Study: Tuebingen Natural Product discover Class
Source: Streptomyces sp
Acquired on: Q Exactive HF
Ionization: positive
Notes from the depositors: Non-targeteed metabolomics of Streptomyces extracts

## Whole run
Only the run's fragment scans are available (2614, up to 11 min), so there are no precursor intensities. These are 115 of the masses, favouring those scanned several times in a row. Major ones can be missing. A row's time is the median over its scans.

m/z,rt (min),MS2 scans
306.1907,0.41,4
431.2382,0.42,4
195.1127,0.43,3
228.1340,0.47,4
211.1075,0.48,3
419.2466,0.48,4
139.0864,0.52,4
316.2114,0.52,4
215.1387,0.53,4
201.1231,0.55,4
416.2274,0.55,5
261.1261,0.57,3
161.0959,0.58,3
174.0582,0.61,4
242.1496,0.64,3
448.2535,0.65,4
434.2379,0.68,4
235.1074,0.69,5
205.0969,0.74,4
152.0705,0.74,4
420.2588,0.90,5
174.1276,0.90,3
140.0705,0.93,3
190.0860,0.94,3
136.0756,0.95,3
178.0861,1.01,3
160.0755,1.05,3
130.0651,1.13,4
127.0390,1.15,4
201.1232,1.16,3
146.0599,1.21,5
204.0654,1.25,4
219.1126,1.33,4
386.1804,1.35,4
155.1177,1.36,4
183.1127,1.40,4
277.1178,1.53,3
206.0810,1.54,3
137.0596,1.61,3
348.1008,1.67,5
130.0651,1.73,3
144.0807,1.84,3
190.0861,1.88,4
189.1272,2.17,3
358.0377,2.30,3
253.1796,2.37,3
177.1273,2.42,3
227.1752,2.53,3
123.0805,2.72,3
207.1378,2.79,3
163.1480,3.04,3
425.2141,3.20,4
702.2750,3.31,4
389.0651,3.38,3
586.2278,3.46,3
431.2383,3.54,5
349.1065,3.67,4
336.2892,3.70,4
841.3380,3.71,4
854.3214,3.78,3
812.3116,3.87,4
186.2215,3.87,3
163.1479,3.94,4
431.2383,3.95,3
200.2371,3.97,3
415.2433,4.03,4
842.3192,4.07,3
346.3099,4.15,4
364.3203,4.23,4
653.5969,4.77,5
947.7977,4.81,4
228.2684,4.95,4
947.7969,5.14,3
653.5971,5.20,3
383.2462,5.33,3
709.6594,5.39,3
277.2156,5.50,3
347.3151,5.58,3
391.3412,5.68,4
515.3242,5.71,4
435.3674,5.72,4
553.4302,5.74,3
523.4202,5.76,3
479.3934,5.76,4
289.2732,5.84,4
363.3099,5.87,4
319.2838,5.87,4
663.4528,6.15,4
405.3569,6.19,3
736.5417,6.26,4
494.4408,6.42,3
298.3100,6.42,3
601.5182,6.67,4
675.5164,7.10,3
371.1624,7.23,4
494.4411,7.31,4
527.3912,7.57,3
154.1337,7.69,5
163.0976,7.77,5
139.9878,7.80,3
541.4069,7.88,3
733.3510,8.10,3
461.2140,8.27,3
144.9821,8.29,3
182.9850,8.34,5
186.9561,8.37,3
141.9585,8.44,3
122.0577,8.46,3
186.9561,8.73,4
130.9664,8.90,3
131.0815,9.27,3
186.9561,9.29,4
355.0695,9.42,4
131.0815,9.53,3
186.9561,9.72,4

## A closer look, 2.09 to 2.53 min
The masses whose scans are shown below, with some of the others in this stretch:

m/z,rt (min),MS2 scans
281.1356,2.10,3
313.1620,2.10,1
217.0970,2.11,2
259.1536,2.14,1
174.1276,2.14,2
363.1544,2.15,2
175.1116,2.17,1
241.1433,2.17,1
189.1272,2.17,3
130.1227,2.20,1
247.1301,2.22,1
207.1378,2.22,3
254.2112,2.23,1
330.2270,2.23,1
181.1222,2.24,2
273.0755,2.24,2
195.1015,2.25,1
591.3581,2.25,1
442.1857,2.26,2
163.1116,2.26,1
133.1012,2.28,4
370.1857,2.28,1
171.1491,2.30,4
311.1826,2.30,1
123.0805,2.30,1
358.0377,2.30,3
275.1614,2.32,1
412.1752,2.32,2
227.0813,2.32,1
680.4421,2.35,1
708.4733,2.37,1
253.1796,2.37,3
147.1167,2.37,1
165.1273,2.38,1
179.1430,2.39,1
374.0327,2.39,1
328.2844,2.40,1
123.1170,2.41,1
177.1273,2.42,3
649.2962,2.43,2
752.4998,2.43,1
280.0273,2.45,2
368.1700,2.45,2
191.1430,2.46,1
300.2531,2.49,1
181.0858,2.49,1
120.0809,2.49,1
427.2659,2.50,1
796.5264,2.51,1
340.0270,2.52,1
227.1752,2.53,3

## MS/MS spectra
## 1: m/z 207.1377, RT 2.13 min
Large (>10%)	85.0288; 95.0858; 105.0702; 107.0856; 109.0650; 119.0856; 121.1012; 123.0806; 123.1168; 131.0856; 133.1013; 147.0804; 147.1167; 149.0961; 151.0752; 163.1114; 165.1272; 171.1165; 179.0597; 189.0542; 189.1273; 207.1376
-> Ion formula C13H19O2+; adduct and structure open. Estimated probability 1.00.
Assigned peaks: 85.0288 C4H5O2+ | 95.0858 C7H11+ | 105.0702 C8H9+ | 107.0856 C8H11+ | 109.0650 C7H9O+ | 119.0856 C9H11+ | 121.1012 C9H13+ | 123.0806 C8H11O+ | 123.1168 C9H15+ | 131.0856 C10H11+ | 133.1013 C10H13+ | 147.0804 C10H11O+ | 147.1167 C11H15+ | 149.0961 C10H13O+ | 151.0752 C9H11O2+ | 163.1114 C11H15O+ | 165.1272 C11H17O+ | 171.1165 C13H15+ | 189.1273 C13H17O+ | 207.1376 precursor

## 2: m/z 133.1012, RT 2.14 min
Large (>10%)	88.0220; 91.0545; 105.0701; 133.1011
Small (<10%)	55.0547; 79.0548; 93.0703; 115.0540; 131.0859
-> Ion formula C10H13+; adduct and structure open. Estimated probability 1.00. Class: Benzene and substituted derivatives.
Assigned peaks: 79.0548 C6H7+ | 91.0545 C7H7+ | 93.0703 C7H9+ | 105.0701 C8H9+ | 133.1011 precursor

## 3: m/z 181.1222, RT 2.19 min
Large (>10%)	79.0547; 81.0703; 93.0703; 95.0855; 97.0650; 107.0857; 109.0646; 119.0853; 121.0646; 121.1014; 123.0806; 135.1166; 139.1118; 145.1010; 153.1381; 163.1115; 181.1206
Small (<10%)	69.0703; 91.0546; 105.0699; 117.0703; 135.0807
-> Tentative: Dihydroactinidiolide (C11H16O2, [M+H]+), CC1(C)CCCC2(C)OC(=O)C=C12, or a close isomer. (Benzofurans).
Assigned peaks: 69.0703 C5H9+ | 79.0547 C6H7+ | 81.0703 C6H9+ | 91.0546 C7H7+ | 93.0703 C7H9+ | 95.0855 C7H11+ | 97.0650 C6H9O+ | 105.0699 C8H9+ | 107.0857 C8H11+ | 119.0853 C9H11+ | 121.0646 C8H9O+ | 121.1014 C9H13+ | 123.0806 C8H11O+ | 135.1166 C10H15+ | 145.1010 C11H13+ | 163.1115 C11H15O+ | 181.1206 precursor

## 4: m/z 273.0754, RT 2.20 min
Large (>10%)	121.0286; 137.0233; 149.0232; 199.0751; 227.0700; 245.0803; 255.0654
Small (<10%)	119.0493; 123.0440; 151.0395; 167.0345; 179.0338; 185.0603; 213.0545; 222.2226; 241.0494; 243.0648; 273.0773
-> Ion C15H13O5+, likely [M+H]+ of C15H12O5; structure open. Estimated probability 0.93.
Assigned peaks: 121.0286 C7H5O2+ | 123.0440 C7H7O2+ | 137.0233 C7H5O3+ | 149.0232 C8H5O3+ | 199.0751 C13H11O2+ | 227.0700 C14H11O3+ | 241.0494 C14H9O4+ | 245.0803 C14H13O4+ | 255.0654 C15H11O4+ | 273.0773 precursor
Possible structures for C15H12O5 [M+H]+ (probability): 0.35 Garbanzol, O=C1c2ccc(O)cc2OC(c2ccc(O)cc2)C1O | 0.05 2,7,4'-trihydroxyisoflavanone, O=C1c2ccc(O)cc2OC(O)C1c1ccc(O)cc1 | 0.60 none of these

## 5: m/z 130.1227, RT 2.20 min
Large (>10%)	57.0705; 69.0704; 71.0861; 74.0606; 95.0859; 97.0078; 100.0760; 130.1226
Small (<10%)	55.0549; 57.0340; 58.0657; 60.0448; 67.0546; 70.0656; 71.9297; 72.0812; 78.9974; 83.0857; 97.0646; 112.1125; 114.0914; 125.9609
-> Ion formula C7H16NO+; adduct and structure open. Estimated probability 1.00.
Assigned peaks: 55.0549 C4H7+ | 57.0340 C3H5O+ | 57.0705 C4H9+ | 58.0657 C3H8N+ | 60.0448 C2H6NO+ | 67.0546 C5H7+ | 69.0704 C5H9+ | 70.0656 C4H8N+ | 71.0861 C5H11+ | 72.0812 C4H10N+ | 74.0606 C3H8NO+ | 83.0857 C6H11+ | 95.0859 C7H11+ | 100.0760 C5H10NO+ | 114.0914 C6H12NO+ | 130.1226 precursor

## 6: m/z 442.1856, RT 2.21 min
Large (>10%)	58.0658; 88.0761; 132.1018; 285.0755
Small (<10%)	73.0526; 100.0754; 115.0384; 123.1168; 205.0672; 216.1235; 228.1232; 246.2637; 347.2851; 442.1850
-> Ion C24H28NO7+, likely [M+H]+ of C24H27NO7; structure open. Estimated probability 0.93.
Assigned peaks: 58.0658 C3H8N+ | 88.0761 C4H10NO+ | 100.0754 C5H10NO+ | 115.0384 C5H7O3+ | 123.1168 C9H15+ | 132.1018 C6H14NO2+ | 216.1235 C10H18NO4+ | 228.1232 C11H18NO4+ | 285.0755 C16H13O5+ | 442.1850 precursor

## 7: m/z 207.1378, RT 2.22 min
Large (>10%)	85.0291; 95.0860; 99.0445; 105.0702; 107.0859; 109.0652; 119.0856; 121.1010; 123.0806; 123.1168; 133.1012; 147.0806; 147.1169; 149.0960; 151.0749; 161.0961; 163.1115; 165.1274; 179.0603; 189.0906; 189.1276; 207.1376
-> Ion C13H19O2+, likely [M+H]+ of C13H18O2; structure open. Estimated probability 0.76.
Assigned peaks: 85.0291 C4H5O2+ | 95.0860 C7H11+ | 99.0445 C5H7O2+ | 105.0702 C8H9+ | 107.0859 C8H11+ | 109.0652 C7H9O+ | 119.0856 C9H11+ | 121.1010 C9H13+ | 123.0806 C8H11O+ | 123.1168 C9H15+ | 133.1012 C10H13+ | 147.0806 C10H11O+ | 147.1169 C11H15+ | 149.0960 C10H13O+ | 151.0749 C9H11O2+ | 161.0961 C11H13O+ | 163.1115 C11H15O+ | 165.1274 C11H17O+ | 189.1276 C13H17O+ | 207.1376 precursor
Possible structures for C13H18O2 [M+H]+ (probability): 0.07 4-Oxo-b-ionone, CC(=O)C=CC1=C(C)C(=O)CCC1(C)C | 0.06 CC1=CCC2(O1)C(C)=CC(=O)CC2(C)C | 0.05 3,5,5-trimethyl-4-[(E)-3-oxobut-1-enyl]cyclohex-3-en-1-one, CC(=O)C=CC1=C(C)CC(=O)CC1(C)C | 0.82 none of these

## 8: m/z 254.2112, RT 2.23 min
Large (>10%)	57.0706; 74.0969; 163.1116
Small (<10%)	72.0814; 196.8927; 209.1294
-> Ion formula C15H28NO2+; adduct and structure open. Estimated probability 0.99.
Assigned peaks: 57.0706 C4H9+ | 72.0814 C4H10N+ | 74.0969 C4H12N+
Possible structures for C15H24O2 [M+NH4]+ (probability): 0.16 3,5-Di-tert-butyl-4-hydroxybenzyl alcohol, CC(C)(C)c1cc(CO)cc(C(C)(C)C)c1O | 0.84 none of these

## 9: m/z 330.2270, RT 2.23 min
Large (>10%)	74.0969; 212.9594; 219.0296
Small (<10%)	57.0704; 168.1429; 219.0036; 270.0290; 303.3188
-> Ion formula probably C17H32NO5+. Estimated probability 0.75.
Assigned peaks: 57.0704 C4H9+ | 74.0969 C4H12N+

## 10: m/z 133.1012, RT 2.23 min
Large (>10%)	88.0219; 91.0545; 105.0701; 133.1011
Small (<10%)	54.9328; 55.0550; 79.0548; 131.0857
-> Ion formula C10H13+; adduct and structure open. Estimated probability 1.00.
Assigned peaks: 55.0550 C4H7+ | 79.0548 C6H7+ | 91.0545 C7H7+ | 105.0701 C8H9+ | 133.1011 precursor

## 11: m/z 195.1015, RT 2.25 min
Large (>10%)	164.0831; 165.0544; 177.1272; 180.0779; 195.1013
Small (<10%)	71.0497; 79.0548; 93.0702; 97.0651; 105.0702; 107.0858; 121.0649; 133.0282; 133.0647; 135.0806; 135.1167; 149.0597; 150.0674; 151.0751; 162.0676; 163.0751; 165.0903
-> Ion formula C11H15O3+; adduct and structure open. Estimated probability 1.00.
Assigned peaks: 71.0497 C4H7O+ | 79.0548 C6H7+ | 93.0702 C7H9+ | 97.0651 C6H9O+ | 105.0702 C8H9+ | 107.0858 C8H11+ | 121.0649 C8H9O+ | 133.0282 C8H5O2+ | 133.0647 C9H9O+ | 135.0806 C9H11O+ | 149.0597 C9H9O2+ | 150.0674 C9H10O2+• | 151.0751 C9H11O2+ | 163.0751 C10H11O2+ | 164.0831 C10H12O2+• | 165.0544 C9H9O3+ | 165.0903 C10H13O2+ | 180.0779 C10H12O3+• | 195.1013 precursor

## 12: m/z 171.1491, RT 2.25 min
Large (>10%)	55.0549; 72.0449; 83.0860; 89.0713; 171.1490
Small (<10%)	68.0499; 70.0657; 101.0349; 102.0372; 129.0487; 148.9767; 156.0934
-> Ion C9H19N2O+, likely [M+H]+ of C9H18N2O; structure open. Estimated probability 0.90.
Assigned peaks: 55.0549 C4H7+ | 72.0449 C3H6NO+ | 83.0860 C6H11+ | 89.0713 C3H9N2O+ | 171.1490 precursor
Possible structures for C9H18N2O [M+H]+ (probability): 0.28 3-Cyclohexyl-1,1-dimethylurea, CN(C)C(=O)NC1CCCCC1 | 0.72 none of these

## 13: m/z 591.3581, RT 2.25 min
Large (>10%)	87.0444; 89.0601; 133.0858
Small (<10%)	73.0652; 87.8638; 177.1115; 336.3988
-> Best structure, with high confidence: HO-PEG13-OH, OCCOCCOCCOCCOCCOCCOCCOCCOCCOCCOCCOCCOCCO (C26H54O14, [M+H]+). Estimated probability 0.97. Class: Organooxygen compounds.
Assigned peaks: 87.0444 C4H7O2+ | 89.0601 C4H9O2+ (*CCOCCO) | 133.0858 C6H13O3+ (*CCOCCOCCO) | 177.1115 C8H17O4+ (*CCOCCOCCOCCO)
Possible structures for C26H54O14 [M+H]+ (probability): 0.97 HO-PEG13-OH, OCCOCCOCCOCCOCCOCCOCCOCCOCCOCCOCCOCCOCCO | 0.03 none of these

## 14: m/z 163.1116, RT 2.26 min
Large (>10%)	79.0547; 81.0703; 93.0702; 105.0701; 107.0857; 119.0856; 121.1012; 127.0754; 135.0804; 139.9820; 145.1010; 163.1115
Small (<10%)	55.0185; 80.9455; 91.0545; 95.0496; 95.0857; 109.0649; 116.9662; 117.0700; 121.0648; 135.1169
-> Appears at about the same time as scan 3, and the two masses fit one molecule, C11H16O2, as [M+H]+ there and [M+H-H2O]+ here. So this ion is probably C11H15O+.
Assigned peaks: 55.0185 C3H3O+ | 79.0547 C6H7+ | 81.0703 C6H9+ | 91.0545 C7H7+ | 93.0702 C7H9+ | 95.0496 C6H7O+ | 95.0857 C7H11+ | 105.0701 C8H9+ | 107.0857 C8H11+ | 109.0649 C7H9O+ | 117.0700 C9H9+ | 119.0856 C9H11+ | 121.0648 C8H9O+ | 121.1012 C9H13+ | 135.0804 C9H11O+ | 135.1169 C10H15+ | 145.1010 C11H13+ | 163.1115 precursor

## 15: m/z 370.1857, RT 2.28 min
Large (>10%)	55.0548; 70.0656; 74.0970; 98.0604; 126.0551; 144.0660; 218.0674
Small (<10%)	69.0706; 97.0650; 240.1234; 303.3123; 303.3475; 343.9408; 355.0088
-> Ion formula probably C18H28NO7+. Estimated probability 0.75.
Assigned peaks: 55.0548 C4H7+ | 69.0706 C5H9+ | 70.0656 C4H8N+ | 74.0970 C4H12N+ | 97.0650 C6H9O+ | 98.0604 C5H8NO+ | 126.0551 C6H8NO2+ | 144.0660 C6H10NO3+ | 240.1234 C12H18NO4+

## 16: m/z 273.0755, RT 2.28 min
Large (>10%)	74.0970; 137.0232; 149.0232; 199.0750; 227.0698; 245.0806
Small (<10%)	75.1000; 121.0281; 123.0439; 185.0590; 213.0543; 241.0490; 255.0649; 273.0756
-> Ion C15H13O5+, likely [M+H]+ of C15H12O5; structure open. Estimated probability 0.93.
Assigned peaks: 121.0281 C7H5O2+ | 137.0232 C7H5O3+ | 149.0232 C8H5O3+ | 199.0750 C13H11O2+ | 213.0543 C13H9O3+ | 227.0698 C14H11O3+ | 241.0490 C14H9O4+ | 245.0806 C14H13O4+ | 255.0649 C15H11O4+ | 273.0756 precursor
Possible structures for C15H12O5 [M+H]+ (probability): 0.35 Garbanzol, O=C1c2ccc(O)cc2OC(c2ccc(O)cc2)C1O | 0.05 2,7,4'-trihydroxyisoflavanone, O=C1c2ccc(O)cc2OC(O)C1c1ccc(O)cc1 | 0.60 none of these

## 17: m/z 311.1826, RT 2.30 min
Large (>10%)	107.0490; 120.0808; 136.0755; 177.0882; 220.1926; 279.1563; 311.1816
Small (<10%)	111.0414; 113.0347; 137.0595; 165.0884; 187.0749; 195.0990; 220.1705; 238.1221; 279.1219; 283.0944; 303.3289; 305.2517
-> Neutral losses: CH4O to 279.1563. Small ions: 136.0755 C8H10NO+, 120.0808 C8H10N+, 107.0490 C7H7O+. Possible markers: 136.0755 (tyrosine immonium), 120.0808 (phenylalanine immonium).

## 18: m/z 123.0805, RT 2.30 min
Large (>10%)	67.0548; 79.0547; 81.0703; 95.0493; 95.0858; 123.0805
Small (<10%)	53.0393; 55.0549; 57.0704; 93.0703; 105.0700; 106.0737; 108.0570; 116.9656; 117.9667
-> Ion formula C8H11O+; adduct and structure open. Estimated probability 1.00.
Assigned peaks: 53.0393 C4H5+ | 55.0549 C4H7+ | 57.0704 C4H9+ | 67.0548 C5H7+ | 79.0547 C6H7+ | 81.0703 C6H9+ | 95.0493 C6H7O+ | 95.0858 C7H11+ | 105.0700 C8H9+ | 123.0805 precursor

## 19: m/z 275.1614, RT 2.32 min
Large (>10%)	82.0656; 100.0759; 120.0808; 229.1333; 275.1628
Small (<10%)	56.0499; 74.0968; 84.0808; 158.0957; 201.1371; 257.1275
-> Small ions: 100.0759 C5H10NO+, 82.0656 C5H8N+.

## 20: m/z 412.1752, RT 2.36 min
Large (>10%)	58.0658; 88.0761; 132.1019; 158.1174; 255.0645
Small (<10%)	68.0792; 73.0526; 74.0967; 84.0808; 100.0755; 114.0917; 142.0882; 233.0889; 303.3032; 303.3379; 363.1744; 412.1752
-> Ion C23H26NO6+, likely [M+H]+ of C23H25NO6; structure open. Estimated probability 0.96.
Assigned peaks: 58.0658 C3H8N+ | 88.0761 C4H10NO+ | 100.0755 C5H10NO+ | 132.1019 C6H14NO2+ | 158.1174 C8H16NO2+ | 255.0645 C15H11O4+ | 412.1752 precursor

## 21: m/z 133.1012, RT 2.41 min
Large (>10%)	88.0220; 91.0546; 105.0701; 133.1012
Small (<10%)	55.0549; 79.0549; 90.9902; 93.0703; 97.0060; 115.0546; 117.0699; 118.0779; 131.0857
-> Ion formula C10H13+; adduct and structure open. Estimated probability 1.00. Class: Benzene and substituted derivatives.
Assigned peaks: 55.0549 C4H7+ | 79.0549 C6H7+ | 91.0546 C7H7+ | 93.0703 C7H9+ | 105.0701 C8H9+ | 133.1012 precursor

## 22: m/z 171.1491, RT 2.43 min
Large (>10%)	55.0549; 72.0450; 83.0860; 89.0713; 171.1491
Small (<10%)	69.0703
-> Ion C9H19N2O+, likely [M+H]+ of C9H18N2O; structure open. Estimated probability 0.90.
Assigned peaks: 55.0549 C4H7+ | 72.0450 C3H6NO+ | 83.0860 C6H11+ | 89.0713 C3H9N2O+ | 171.1491 precursor
Possible structures for C9H18N2O [M+H]+ (probability): 0.28 3-Cyclohexyl-1,1-dimethylurea, CN(C)C(=O)NC1CCCCC1 | 0.72 none of these

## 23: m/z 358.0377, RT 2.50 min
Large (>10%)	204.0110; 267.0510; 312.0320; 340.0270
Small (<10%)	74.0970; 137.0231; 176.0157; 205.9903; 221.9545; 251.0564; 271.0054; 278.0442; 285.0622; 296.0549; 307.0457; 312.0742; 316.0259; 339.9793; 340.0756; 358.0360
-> Ion formula C17H12NO6S+; adduct and structure open. This ion alone may not settle the call. Estimated probability 0.90.
Assigned peaks: 204.0110 C10H6NO2S+ | 312.0320 C16H10NO4S+ | 340.0270 C17H10NO5S+ | 358.0360 precursor

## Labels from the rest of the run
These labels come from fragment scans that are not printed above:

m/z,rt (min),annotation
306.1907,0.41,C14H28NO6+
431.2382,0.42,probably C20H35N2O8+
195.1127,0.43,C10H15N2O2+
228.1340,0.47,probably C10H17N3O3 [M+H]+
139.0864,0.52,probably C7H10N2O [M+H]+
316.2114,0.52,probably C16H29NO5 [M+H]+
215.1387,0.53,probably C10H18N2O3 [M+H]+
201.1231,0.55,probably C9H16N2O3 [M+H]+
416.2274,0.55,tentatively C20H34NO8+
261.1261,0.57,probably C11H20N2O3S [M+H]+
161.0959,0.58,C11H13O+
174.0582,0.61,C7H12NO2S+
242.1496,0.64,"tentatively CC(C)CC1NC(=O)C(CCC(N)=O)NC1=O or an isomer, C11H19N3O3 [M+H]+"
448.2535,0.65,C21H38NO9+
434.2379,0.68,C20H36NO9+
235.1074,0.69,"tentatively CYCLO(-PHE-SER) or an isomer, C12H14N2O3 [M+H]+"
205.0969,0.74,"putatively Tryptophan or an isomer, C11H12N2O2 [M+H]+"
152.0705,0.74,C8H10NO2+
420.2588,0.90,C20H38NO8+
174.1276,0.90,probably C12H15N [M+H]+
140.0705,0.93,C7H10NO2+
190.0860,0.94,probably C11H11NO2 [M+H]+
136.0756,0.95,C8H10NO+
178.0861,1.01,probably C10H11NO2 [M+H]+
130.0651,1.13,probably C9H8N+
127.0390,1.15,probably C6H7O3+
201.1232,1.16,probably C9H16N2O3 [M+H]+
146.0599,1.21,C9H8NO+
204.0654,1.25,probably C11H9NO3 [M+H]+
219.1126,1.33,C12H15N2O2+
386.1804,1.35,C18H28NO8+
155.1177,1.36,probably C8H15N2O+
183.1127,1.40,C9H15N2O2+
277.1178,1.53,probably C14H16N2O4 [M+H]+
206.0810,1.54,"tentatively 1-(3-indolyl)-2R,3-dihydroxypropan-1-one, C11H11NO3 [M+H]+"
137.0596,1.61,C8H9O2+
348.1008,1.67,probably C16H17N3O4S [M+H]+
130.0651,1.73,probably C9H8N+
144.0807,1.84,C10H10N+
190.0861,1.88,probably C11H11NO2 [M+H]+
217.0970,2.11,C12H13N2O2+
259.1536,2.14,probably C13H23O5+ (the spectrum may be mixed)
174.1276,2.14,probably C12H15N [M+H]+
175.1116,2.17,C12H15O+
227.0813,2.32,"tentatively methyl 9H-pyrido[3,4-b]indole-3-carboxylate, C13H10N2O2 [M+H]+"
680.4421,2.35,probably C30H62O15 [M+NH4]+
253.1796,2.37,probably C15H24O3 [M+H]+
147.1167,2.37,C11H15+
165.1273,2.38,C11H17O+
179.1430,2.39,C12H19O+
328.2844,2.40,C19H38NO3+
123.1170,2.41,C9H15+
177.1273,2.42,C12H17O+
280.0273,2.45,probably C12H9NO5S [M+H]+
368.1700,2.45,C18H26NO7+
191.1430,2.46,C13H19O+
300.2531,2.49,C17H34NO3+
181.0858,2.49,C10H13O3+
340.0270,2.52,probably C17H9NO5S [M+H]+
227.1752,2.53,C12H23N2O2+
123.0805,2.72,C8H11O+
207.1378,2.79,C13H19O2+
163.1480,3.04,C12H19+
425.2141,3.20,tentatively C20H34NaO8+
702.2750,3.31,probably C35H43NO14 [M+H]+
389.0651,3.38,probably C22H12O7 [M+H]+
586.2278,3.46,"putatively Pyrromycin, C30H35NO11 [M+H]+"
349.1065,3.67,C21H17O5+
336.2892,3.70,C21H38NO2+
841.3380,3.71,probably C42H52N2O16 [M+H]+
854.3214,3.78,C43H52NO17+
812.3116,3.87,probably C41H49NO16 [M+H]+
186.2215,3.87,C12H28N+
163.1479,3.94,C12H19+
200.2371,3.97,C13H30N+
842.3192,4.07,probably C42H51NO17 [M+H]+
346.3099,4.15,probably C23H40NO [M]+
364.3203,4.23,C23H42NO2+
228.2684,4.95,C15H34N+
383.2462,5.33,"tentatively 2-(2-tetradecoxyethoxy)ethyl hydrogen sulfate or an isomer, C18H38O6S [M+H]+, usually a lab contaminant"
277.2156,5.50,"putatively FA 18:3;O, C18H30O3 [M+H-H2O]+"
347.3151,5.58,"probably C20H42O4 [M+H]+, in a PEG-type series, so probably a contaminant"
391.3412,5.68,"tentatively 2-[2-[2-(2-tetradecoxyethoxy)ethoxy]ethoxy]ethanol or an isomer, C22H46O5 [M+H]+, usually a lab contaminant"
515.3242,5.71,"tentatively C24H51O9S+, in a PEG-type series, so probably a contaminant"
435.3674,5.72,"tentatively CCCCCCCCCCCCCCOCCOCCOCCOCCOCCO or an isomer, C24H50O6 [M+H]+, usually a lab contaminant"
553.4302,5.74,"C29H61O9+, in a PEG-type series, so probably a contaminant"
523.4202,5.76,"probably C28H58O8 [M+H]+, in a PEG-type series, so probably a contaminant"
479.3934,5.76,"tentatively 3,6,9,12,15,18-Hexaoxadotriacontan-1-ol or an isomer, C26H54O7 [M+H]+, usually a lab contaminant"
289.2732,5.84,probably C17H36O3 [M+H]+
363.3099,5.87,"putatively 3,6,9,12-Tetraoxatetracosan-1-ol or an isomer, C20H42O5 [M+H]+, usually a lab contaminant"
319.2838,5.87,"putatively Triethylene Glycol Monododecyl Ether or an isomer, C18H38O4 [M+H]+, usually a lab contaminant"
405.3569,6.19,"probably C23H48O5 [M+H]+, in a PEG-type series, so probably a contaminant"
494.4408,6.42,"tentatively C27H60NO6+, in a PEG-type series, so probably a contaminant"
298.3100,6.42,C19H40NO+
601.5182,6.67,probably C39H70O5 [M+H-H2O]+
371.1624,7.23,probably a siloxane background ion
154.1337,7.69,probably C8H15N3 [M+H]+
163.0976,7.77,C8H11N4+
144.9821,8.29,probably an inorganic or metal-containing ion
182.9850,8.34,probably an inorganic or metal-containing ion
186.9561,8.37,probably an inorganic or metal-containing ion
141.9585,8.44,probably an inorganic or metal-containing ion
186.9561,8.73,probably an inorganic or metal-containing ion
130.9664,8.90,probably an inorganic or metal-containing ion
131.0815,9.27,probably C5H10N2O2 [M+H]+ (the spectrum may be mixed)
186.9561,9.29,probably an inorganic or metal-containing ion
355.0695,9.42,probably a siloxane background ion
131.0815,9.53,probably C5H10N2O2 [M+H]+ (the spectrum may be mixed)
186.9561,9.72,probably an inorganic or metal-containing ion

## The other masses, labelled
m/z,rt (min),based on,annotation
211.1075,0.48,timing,probably [M+H-NH3]+ of the molecule that gives 228.1340 (C10H17N3O3)
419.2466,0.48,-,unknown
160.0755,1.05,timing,probably [M+H-H2O]+ of the molecule that gives 178.0861 (C10H11NO2)
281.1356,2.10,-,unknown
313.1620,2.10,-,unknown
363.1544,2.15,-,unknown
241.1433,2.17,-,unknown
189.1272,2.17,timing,probably [M+H-H2O]+ of the molecule that gives 207.1378 (C13H18O2)
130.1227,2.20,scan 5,C7H16NO+
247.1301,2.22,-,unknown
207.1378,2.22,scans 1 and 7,probably C13H18O2 [M+H]+
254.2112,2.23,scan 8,C15H28NO2+
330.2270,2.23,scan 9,tentatively C17H32NO5+
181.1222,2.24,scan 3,"tentatively Dihydroactinidiolide or an isomer, C11H16O2 [M+H]+"
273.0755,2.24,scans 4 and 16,probably C15H12O5 [M+H]+
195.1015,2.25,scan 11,C11H15O3+
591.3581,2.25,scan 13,"HO-PEG13-OH, C26H54O14 [M+H]+, usually a lab contaminant"
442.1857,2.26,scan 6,probably C24H27NO7 [M+H]+
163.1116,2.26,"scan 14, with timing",probably [M+H-H2O]+ of the molecule that gives 181.1222 (tentatively Dihydroactinidiolide or an isomer)
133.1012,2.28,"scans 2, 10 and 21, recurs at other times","C10H13+ (perhaps background, or a peak's tail)"
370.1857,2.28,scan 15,tentatively C18H28NO7+
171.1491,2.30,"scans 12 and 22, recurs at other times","probably C9H18N2O [M+H]+ (perhaps background, or a peak's tail)"
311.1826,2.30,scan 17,unknown
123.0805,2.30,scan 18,C8H11O+
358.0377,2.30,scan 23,probably C17H12NO6S+
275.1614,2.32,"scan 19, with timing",probably [M+Na]+ of the molecule that gives 253.1796 (C15H24O3)
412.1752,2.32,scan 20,probably C23H25NO6 [M+H]+
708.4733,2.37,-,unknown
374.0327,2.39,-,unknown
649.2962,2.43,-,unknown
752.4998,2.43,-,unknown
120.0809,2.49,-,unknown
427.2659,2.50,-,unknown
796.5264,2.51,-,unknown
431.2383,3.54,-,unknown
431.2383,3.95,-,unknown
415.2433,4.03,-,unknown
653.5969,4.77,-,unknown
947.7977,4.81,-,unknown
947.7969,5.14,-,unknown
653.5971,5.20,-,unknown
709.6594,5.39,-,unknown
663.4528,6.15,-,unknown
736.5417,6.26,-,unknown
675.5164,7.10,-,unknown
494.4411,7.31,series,"probably an ethoxylated polymer, in a series 44.026 Da apart in neutral mass"
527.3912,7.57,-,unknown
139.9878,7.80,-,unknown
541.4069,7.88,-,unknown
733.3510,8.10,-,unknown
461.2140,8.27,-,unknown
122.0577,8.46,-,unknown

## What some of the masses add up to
- At 0.47 min, 2 masses probably come from one molecule, C10H17N3O3: 228.1340 [M+H]+ and 211.1075 [M+H-NH3]+.
- At 1.01 min, 2 masses probably come from one molecule, C10H11NO2: 178.0861 [M+H]+ and 160.0755 [M+H-H2O]+.
- At 2.22 min, 2 masses probably come from one molecule, C13H18O2: 207.1378 [M+H]+ and 189.1272 [M+H-H2O]+.
- At 2.24 min, 2 masses probably come from one molecule, tentatively Dihydroactinidiolide or an isomer (C11H16O2): 181.1222 [M+H]+ and 163.1116 [M+H-H2O]+.
- At 2.37 min, 2 masses probably come from one molecule, C15H24O3: 253.1796 [M+H]+ and 275.1614 [M+Na]+.